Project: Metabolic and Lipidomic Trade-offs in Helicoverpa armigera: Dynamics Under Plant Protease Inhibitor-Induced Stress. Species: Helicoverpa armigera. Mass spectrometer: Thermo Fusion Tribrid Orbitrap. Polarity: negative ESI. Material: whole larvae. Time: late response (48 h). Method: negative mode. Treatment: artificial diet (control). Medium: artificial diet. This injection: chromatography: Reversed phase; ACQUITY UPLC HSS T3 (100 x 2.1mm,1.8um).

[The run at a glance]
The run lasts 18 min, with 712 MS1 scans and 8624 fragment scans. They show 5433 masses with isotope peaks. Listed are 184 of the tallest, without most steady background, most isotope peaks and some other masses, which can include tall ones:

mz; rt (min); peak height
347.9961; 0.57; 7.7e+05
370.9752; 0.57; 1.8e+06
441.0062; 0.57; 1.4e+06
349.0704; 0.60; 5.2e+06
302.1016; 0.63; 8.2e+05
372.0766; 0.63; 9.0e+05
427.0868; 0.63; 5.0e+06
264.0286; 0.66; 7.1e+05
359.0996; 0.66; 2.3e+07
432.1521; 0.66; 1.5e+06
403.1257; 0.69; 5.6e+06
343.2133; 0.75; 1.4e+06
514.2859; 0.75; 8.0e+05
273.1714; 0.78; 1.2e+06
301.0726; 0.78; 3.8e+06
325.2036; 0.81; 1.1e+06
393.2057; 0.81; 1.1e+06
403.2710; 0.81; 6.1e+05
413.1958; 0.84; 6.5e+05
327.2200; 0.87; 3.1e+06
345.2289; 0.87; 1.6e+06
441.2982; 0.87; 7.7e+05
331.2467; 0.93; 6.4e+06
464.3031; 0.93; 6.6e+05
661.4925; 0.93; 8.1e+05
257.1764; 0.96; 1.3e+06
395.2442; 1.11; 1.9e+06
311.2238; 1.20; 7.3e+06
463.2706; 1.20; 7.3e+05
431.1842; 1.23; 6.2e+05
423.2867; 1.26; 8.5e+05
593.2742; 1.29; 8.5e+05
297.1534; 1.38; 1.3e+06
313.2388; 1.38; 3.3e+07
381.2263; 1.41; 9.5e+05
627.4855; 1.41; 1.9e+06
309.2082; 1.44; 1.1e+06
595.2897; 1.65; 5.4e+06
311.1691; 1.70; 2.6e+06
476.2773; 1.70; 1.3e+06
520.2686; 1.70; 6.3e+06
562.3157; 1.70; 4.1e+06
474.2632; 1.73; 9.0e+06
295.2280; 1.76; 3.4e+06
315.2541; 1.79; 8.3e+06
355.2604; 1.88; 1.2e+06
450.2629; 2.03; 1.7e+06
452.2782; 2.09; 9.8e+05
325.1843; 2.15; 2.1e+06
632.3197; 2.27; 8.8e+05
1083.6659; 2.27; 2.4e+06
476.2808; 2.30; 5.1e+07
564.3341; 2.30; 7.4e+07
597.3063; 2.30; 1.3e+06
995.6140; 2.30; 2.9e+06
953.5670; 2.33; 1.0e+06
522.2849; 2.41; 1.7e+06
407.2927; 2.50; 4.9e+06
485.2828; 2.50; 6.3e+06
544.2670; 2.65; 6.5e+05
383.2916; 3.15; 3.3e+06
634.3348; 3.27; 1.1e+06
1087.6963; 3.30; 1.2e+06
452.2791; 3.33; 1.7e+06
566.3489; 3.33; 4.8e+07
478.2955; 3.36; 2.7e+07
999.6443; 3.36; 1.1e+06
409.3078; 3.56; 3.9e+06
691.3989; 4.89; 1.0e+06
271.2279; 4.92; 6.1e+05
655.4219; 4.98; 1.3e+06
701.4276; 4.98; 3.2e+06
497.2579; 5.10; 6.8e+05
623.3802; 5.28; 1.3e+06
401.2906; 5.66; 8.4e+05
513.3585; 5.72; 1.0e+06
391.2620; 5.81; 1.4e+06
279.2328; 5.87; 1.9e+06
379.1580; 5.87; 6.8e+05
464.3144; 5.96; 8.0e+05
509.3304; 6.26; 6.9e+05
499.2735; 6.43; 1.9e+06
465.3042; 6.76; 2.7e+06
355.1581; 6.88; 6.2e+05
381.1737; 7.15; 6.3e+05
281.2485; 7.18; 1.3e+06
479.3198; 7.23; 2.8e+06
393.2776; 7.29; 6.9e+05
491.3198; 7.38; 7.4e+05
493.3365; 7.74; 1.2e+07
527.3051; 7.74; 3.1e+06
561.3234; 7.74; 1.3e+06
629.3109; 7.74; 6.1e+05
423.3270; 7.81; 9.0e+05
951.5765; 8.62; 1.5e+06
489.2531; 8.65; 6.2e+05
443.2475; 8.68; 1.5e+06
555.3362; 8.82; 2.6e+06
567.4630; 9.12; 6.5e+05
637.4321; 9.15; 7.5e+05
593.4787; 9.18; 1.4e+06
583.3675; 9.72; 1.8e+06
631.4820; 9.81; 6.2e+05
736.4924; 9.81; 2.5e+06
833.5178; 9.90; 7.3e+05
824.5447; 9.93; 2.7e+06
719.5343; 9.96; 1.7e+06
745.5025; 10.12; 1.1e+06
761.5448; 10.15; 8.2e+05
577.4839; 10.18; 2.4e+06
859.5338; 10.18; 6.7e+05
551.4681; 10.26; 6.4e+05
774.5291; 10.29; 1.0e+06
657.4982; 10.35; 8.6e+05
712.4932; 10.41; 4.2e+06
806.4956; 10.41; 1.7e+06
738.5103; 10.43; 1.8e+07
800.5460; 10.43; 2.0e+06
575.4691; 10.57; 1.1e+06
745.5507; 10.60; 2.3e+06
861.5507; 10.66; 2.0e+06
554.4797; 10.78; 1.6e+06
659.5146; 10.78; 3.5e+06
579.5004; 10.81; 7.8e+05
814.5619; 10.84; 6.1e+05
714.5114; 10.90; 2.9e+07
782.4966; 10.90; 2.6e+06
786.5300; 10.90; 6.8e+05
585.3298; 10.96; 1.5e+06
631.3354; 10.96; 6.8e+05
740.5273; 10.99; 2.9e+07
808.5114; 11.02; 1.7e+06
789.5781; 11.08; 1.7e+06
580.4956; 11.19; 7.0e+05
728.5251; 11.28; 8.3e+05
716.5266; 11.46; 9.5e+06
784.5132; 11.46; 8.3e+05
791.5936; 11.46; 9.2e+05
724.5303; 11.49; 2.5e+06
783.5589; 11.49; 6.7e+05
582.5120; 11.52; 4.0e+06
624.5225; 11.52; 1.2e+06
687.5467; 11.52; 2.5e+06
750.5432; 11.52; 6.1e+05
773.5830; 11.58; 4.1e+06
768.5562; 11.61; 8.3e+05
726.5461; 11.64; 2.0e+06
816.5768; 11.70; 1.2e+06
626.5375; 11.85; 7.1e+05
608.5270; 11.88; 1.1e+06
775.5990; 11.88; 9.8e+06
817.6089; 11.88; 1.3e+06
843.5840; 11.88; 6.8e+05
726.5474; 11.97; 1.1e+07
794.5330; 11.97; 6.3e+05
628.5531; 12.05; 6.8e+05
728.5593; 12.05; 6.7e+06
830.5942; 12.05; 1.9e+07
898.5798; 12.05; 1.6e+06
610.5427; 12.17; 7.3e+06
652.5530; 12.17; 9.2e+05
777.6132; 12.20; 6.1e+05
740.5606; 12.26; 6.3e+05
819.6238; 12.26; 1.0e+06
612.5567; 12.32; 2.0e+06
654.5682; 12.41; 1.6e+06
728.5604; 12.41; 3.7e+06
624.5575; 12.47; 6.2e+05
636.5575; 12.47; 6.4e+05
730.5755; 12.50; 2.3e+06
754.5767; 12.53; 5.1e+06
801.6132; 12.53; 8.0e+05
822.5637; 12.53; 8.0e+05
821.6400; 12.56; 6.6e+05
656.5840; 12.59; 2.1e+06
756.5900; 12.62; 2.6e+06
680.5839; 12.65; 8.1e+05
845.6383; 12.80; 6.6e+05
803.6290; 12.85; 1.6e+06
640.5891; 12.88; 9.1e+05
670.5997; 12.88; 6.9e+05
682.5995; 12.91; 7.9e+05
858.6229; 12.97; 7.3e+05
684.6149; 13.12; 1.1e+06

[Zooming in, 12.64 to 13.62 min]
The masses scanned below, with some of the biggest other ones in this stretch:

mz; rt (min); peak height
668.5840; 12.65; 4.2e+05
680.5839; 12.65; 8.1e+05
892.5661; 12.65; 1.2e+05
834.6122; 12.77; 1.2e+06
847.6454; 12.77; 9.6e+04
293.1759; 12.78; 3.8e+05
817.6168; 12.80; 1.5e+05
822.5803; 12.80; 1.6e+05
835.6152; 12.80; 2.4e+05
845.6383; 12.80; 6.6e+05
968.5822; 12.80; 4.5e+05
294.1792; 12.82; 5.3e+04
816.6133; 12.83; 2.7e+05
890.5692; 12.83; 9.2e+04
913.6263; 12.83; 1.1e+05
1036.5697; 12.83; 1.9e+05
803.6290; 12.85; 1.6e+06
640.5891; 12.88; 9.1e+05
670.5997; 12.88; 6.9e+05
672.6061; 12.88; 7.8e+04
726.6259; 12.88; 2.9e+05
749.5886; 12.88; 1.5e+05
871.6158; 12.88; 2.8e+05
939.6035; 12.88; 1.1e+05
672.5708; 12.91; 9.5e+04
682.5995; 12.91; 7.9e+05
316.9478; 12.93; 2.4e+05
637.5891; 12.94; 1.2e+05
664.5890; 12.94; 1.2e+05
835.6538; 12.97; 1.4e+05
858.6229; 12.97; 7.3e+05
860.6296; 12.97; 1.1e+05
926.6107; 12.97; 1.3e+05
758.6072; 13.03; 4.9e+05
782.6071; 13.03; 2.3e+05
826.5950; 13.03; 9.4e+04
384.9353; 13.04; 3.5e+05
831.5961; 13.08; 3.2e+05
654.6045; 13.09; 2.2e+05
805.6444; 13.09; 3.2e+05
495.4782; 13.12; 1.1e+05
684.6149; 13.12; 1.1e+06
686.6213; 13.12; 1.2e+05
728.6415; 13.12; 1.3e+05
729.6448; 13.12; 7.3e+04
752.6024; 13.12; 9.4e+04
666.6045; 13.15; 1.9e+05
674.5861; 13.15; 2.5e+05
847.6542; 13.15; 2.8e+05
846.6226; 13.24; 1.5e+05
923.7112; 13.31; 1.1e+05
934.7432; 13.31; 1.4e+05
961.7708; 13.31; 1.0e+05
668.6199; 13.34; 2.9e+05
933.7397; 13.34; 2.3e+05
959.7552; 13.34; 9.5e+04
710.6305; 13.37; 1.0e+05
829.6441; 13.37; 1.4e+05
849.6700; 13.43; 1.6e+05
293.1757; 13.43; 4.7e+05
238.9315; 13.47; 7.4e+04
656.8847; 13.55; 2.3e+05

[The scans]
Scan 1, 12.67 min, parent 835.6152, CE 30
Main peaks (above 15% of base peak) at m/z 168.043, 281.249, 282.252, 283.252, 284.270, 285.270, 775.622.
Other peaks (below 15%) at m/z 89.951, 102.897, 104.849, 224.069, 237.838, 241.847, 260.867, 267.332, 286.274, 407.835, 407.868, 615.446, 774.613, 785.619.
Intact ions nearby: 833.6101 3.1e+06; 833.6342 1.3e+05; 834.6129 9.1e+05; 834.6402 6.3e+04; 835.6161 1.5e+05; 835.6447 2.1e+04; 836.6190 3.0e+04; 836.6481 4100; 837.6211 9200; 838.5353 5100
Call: Ion formula probably C44H88N2O10P-. Another ion of the same compound would help confirm this. Confidence 0.51.
Peaks:
168.043 = C4H11NO4P-
281.249 = C18H33O2-

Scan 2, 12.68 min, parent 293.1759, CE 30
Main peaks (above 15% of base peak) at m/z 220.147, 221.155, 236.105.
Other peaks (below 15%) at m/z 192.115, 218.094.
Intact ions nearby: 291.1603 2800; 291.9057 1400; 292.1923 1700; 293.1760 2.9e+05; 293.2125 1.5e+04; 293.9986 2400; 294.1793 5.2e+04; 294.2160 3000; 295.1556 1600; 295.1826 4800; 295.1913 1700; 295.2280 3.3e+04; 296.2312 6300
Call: Tentative formulas, best first: C17H25O4-, score 0.90. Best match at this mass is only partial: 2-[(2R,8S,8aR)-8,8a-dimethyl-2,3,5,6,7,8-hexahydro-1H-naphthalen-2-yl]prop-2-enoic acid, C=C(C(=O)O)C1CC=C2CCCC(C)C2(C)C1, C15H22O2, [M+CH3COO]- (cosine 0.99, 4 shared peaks).

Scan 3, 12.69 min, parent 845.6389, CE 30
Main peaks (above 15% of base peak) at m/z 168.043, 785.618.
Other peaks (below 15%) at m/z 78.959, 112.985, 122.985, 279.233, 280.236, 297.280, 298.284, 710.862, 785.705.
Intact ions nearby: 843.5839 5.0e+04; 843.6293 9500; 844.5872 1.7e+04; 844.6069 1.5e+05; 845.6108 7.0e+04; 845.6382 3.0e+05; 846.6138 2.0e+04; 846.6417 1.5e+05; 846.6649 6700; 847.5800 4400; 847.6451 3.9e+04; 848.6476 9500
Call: Tentatively the lipid SM 40:2;O3 (C45H89N2O7P, [M+HCOO]-). Confidence 0.83.
Peaks:
78.959 = O3P-
168.043 = C4H11NO4P-
279.233 = C18H31O2-
785.618 = C44H86N2O7P-

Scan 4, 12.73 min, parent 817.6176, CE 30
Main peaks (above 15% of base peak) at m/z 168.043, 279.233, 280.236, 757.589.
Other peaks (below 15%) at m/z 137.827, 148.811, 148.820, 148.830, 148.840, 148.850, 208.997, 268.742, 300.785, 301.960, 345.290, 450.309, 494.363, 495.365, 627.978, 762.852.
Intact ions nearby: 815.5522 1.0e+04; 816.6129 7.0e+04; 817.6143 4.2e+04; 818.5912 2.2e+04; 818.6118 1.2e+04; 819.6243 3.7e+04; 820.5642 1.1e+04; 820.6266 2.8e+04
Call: Ion formula probably C45H87NO9P-. What was isolated is the M+1 isotope of that ion.

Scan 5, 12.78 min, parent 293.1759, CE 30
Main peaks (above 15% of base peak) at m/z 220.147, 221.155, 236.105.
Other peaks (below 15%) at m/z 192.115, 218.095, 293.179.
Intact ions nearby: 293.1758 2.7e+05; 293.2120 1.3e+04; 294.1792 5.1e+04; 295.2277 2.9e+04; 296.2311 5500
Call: Tentative formulas, best first: C17H25O4-, score 0.90. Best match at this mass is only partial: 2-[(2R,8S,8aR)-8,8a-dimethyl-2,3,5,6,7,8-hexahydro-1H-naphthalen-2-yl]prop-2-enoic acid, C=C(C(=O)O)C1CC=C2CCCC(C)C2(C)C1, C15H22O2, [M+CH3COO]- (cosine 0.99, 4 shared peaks).

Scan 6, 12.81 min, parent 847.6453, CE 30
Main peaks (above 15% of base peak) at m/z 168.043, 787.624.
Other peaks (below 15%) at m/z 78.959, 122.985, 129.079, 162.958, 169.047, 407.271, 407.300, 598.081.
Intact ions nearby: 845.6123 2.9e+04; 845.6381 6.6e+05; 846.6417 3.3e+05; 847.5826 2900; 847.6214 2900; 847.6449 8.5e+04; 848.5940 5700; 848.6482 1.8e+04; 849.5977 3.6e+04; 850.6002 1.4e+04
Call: Tentatively the lipid SM 40:2;O3 (C45H89N2O7P, [M+HCOO]-). What was isolated is the M+2 isotope of that ion. Confidence 0.60.

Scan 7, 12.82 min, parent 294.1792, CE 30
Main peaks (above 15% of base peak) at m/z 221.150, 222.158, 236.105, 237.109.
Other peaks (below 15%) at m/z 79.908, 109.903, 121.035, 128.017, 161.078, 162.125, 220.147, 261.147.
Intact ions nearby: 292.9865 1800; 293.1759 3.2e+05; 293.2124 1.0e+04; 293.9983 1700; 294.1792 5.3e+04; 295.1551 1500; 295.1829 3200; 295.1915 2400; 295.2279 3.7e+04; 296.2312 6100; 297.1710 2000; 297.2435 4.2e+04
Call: Ion formula C17H25O4-; adduct and structure open. What was isolated is the M+1 isotope of that ion.

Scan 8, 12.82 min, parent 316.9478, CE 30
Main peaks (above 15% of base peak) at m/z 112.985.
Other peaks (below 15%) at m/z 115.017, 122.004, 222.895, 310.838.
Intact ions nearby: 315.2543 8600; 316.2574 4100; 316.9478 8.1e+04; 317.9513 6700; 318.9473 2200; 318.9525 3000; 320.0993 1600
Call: Likely inorganic or metal-containing ion. Confidence 0.65.

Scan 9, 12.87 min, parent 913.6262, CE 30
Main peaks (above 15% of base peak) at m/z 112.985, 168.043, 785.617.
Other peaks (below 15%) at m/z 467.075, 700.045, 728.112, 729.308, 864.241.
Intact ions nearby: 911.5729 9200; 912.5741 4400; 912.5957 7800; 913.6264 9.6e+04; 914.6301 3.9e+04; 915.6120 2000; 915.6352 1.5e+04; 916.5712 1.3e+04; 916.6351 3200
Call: Appears at about the same time as scan 3, and the two masses fit one molecule, C45H89N2O7P, as [M+HCOO]- there and [M+HCOO+HCOONa]- here. So this ion is probably C47H91N2NaO11P-.
Peaks:
112.985 = C2H2NaO4-

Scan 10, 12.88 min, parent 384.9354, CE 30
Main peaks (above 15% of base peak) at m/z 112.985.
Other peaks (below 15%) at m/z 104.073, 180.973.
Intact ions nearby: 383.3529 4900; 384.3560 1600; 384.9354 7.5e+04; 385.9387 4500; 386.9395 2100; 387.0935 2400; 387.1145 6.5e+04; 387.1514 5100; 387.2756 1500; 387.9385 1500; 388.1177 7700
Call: Likely inorganic or metal-containing ion. A better scan would help confirm this. Confidence 0.78.

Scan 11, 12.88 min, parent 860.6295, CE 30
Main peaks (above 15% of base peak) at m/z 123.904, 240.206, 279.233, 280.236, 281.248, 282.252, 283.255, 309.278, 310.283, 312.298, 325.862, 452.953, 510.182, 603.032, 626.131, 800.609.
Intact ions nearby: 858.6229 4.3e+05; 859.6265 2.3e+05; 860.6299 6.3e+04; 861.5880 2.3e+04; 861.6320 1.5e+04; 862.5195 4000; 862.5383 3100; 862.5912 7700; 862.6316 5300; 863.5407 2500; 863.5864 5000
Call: Ion formula C47H89NO10P-; adduct and structure open. What was isolated is the M+2 isotope of that ion.

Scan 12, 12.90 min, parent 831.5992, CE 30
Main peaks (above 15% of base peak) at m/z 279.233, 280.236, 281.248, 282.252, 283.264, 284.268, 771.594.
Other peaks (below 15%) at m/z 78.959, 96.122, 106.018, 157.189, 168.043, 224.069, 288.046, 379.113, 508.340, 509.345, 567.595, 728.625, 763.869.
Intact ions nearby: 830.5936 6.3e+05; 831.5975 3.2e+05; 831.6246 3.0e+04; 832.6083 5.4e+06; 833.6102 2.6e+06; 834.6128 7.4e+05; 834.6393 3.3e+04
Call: Tentatively the lipid PC 36:2 (C44H84NO8P, [M+HCOO]-). What was isolated is the M+1 isotope of that ion. Confidence 0.64.

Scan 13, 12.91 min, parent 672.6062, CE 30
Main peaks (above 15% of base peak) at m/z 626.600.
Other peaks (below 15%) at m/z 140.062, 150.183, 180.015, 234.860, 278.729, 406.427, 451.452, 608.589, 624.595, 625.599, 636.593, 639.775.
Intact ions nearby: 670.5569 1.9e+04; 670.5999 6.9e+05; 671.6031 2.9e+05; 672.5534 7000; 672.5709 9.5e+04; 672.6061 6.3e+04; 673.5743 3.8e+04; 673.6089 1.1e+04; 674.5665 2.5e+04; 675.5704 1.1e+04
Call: Ion formula C40H80NO6-; adduct and structure open. What was isolated is the M+2 isotope of that ion. The spectrum may be mixed.

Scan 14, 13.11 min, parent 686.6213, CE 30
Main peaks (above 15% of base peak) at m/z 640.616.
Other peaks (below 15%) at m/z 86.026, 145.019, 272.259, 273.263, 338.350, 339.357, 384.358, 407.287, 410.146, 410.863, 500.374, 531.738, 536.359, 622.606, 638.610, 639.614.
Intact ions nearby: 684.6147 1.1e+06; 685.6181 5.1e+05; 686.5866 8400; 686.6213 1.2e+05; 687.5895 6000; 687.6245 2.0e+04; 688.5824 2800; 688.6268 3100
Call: Likely inorganic or metal-containing ion. Confidence 0.80.

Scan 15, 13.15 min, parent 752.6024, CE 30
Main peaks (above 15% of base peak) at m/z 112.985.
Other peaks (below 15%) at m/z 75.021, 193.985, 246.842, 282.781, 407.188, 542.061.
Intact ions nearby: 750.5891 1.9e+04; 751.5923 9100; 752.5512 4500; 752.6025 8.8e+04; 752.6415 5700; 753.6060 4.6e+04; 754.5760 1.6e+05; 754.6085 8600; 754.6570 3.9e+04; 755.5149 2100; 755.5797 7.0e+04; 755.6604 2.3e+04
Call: Ion formula probably C42H83NNaO8-. Another ion of the same compound would help confirm this. Confidence 0.66.
Peaks:
112.985 = C2H2NaO4-

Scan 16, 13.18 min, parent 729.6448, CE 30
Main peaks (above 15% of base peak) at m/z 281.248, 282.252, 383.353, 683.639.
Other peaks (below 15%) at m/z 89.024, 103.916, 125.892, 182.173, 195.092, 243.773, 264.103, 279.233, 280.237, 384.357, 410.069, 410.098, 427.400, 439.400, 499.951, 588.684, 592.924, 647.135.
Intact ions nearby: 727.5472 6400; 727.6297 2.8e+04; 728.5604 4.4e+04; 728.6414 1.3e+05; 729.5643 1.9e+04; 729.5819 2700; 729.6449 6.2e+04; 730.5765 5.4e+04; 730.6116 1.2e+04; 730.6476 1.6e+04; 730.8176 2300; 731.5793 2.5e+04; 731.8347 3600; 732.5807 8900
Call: Ion formula C43H86NO7-; adduct and structure open. Confidence 0.97. Likely class: Sphingolipids. What was isolated is the M+1 isotope of that ion.

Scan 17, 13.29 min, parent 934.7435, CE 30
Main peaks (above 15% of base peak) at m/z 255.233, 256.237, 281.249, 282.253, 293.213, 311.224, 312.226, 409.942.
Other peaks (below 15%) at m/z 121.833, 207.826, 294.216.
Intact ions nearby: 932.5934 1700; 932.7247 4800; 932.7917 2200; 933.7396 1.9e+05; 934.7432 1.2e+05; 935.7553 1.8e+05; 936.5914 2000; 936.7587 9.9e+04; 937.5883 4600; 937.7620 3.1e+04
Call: Ion formula probably C56H101O10-.

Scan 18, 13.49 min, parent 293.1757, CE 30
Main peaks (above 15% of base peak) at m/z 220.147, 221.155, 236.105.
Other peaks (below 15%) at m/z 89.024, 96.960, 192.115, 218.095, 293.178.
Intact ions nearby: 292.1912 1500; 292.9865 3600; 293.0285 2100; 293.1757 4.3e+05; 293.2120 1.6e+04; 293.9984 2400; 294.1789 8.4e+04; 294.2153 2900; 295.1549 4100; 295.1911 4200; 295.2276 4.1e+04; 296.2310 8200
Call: Tentative formulas, best first: C17H25O4-, score 0.89. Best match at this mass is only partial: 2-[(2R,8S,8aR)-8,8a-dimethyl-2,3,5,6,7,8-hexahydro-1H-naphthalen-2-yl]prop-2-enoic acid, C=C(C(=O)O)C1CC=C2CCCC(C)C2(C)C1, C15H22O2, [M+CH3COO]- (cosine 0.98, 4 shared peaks).

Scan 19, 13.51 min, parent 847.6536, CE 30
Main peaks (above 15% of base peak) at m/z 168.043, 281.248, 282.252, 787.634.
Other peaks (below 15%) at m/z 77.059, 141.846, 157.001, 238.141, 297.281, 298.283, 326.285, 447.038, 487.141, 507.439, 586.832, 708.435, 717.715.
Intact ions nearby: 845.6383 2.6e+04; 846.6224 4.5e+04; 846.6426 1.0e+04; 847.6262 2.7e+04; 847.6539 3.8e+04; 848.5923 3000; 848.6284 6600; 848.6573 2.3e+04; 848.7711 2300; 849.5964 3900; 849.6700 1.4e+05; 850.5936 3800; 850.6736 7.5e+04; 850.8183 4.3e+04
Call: Probably SM 40:1;O3, C45H91N2O7P, as [M+HCOO]-. Confidence 0.75.
Peaks:
168.043 = C4H11NO4P-
281.248 = C18H33O2-
297.281 = C19H37O2-
326.285 = C23H36N-
787.634 = C44H88N2O7P-

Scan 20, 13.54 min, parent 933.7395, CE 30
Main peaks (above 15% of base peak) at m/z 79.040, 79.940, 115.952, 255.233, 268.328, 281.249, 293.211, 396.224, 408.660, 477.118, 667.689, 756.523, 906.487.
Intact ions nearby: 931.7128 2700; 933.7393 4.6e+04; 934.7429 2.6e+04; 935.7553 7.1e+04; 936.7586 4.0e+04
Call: Ion formula probably C56H101O10-. A better scan would help confirm this.

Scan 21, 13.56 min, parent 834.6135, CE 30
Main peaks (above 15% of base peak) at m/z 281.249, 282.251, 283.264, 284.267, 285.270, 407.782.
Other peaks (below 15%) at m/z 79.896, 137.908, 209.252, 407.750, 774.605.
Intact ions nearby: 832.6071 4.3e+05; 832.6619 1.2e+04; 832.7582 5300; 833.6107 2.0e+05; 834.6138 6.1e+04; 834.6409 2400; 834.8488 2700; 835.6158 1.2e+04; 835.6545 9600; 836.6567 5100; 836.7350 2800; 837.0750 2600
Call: Ion formula probably C45H87NO10P-. What was isolated is the M+2 isotope of that ion.

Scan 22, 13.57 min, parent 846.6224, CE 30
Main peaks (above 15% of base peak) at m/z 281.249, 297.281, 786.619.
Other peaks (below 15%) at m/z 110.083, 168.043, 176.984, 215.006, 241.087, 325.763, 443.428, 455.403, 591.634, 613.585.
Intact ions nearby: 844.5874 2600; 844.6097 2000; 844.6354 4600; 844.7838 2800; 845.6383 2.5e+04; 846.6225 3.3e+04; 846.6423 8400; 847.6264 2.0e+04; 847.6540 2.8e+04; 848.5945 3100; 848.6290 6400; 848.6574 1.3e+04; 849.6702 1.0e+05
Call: C46H89NO10P-; most likely C45H88NO8P as [M+HCOO]-. No structure assigned. Confidence 0.84. Likely class: Glycerophospholipids.
Peaks:
168.043 = C4H11NO4P-
241.087 = C15H13O3-
281.249 = C18H33O2-
297.281 = C19H37O2-
443.428 = C31H55O-

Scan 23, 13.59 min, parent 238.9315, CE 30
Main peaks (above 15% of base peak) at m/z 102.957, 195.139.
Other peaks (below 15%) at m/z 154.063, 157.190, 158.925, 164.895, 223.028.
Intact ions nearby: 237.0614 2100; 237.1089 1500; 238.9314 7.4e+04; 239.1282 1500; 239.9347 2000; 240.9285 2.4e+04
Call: Likely inorganic or metal-containing ion. A better scan would help confirm this. Confidence 0.78.

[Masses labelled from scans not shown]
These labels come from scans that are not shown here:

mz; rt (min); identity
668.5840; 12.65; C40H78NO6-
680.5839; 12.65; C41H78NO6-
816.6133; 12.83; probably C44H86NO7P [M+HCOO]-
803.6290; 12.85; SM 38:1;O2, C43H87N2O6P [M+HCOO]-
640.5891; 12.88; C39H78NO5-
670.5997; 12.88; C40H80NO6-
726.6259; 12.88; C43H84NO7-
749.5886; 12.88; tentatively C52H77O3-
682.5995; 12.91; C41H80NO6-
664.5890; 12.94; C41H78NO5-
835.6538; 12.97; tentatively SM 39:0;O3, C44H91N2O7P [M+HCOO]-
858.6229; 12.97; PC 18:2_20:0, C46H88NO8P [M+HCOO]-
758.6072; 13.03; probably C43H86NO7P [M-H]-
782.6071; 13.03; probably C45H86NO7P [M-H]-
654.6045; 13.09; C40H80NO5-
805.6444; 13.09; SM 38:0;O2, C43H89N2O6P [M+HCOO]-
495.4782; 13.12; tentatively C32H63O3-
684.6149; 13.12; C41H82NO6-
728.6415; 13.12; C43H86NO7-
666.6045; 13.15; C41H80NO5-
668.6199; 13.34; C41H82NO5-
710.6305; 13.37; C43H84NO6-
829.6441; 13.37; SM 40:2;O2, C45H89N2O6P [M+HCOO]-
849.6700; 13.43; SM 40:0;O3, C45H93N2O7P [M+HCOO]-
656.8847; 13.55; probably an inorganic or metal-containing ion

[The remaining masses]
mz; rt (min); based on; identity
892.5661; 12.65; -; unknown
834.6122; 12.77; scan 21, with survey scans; probably an isotope peak of 832.6081
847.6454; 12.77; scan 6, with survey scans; probably an isotope peak of 845.6383
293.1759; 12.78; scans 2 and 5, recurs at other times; unknown (perhaps background, or a peak's tail)
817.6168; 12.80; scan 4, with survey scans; probably an isotope peak of 816.6133
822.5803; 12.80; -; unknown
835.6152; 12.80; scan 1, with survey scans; probably an isotope peak of 832.6081, and not the ion that its scan alone suggests
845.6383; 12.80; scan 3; tentatively SM 40:2;O3, C45H89N2O7P [M+HCOO]-
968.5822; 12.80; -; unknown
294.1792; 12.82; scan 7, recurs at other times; perhaps an isotope peak of C17H25O4- (perhaps background, or a peak's tail)
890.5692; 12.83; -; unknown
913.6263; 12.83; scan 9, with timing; probably [M+HCOO+HCOONa]- of the molecule that gives 845.6383 (tentatively SM 40:2;O3)
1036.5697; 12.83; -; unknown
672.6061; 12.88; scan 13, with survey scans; probably an isotope peak of 670.5997
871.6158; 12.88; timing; probably [M+HCOO+HCOONa]- of the molecule that gives 803.6290 (SM 38:1;O2)
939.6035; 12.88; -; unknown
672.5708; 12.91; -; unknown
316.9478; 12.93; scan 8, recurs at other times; probably an inorganic or metal-containing ion (perhaps background, or a peak's tail)
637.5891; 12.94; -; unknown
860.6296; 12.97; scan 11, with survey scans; probably an isotope peak of 858.6229
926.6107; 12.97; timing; probably [M+HCOO+HCOONa]- of the molecule that gives 858.6229 (PC 18:2_20:0)
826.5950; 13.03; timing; probably [M-H+HCOONa]- of the molecule that gives 758.6072 (C43H86NO7P)
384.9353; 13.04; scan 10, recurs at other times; probably an inorganic or metal-containing ion (perhaps background, or a peak's tail)
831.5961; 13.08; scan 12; perhaps an isotope peak of C45H85NO10P-
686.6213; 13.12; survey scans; probably an isotope peak of 684.6149
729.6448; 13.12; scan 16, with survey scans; probably an isotope peak of 728.6415
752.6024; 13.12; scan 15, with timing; probably [M+HCOO+HCOONa]- of the molecule that gives 684.6149 (C40H81NO4)
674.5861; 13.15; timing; probably [M+Cl]- of the molecule that gives 684.6149 (C40H81NO4)
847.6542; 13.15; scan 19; likely SM 40:1;O3, C45H91N2O7P [M+HCOO]-
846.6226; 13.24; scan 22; probably C45H88NO8P [M+HCOO]-
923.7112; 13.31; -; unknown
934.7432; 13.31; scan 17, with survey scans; probably an isotope peak of 933.7397
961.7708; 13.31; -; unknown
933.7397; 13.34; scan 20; tentatively C56H101O10-
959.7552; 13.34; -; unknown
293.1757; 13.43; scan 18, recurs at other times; unknown (perhaps background, or a peak's tail)
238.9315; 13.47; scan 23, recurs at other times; probably an inorganic or metal-containing ion (perhaps background, or a peak's tail)

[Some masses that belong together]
- At 12.80 min, 2 masses probably come from one molecule, tentatively SM 40:2;O3 (C45H89N2O7P): 845.6383 [M+HCOO]- and 913.6263 [M+HCOO+HCOONa]-.
- At 12.85 min, 2 masses probably come from one molecule, SM 38:1;O2 (C43H87N2O6P): 803.6290 [M+HCOO]- and 871.6158 [M+HCOO+HCOONa]-.
- At 12.97 min, 2 masses probably come from one molecule, PC 18:2_20:0 (C46H88NO8P): 858.6229 [M+HCOO]- and 926.6107 [M+HCOO+HCOONa]-.
- At 13.03 min, 2 masses probably come from one molecule, C43H86NO7P: 758.6072 [M-H]- and 826.5950 [M-H+HCOONa]-.
- At 13.12 min, 3 masses probably come from one molecule, C40H81NO4: 684.6149 [M+HCOO]-, 674.5861 [M+Cl]- and 752.6024 [M+HCOO+HCOONa]-.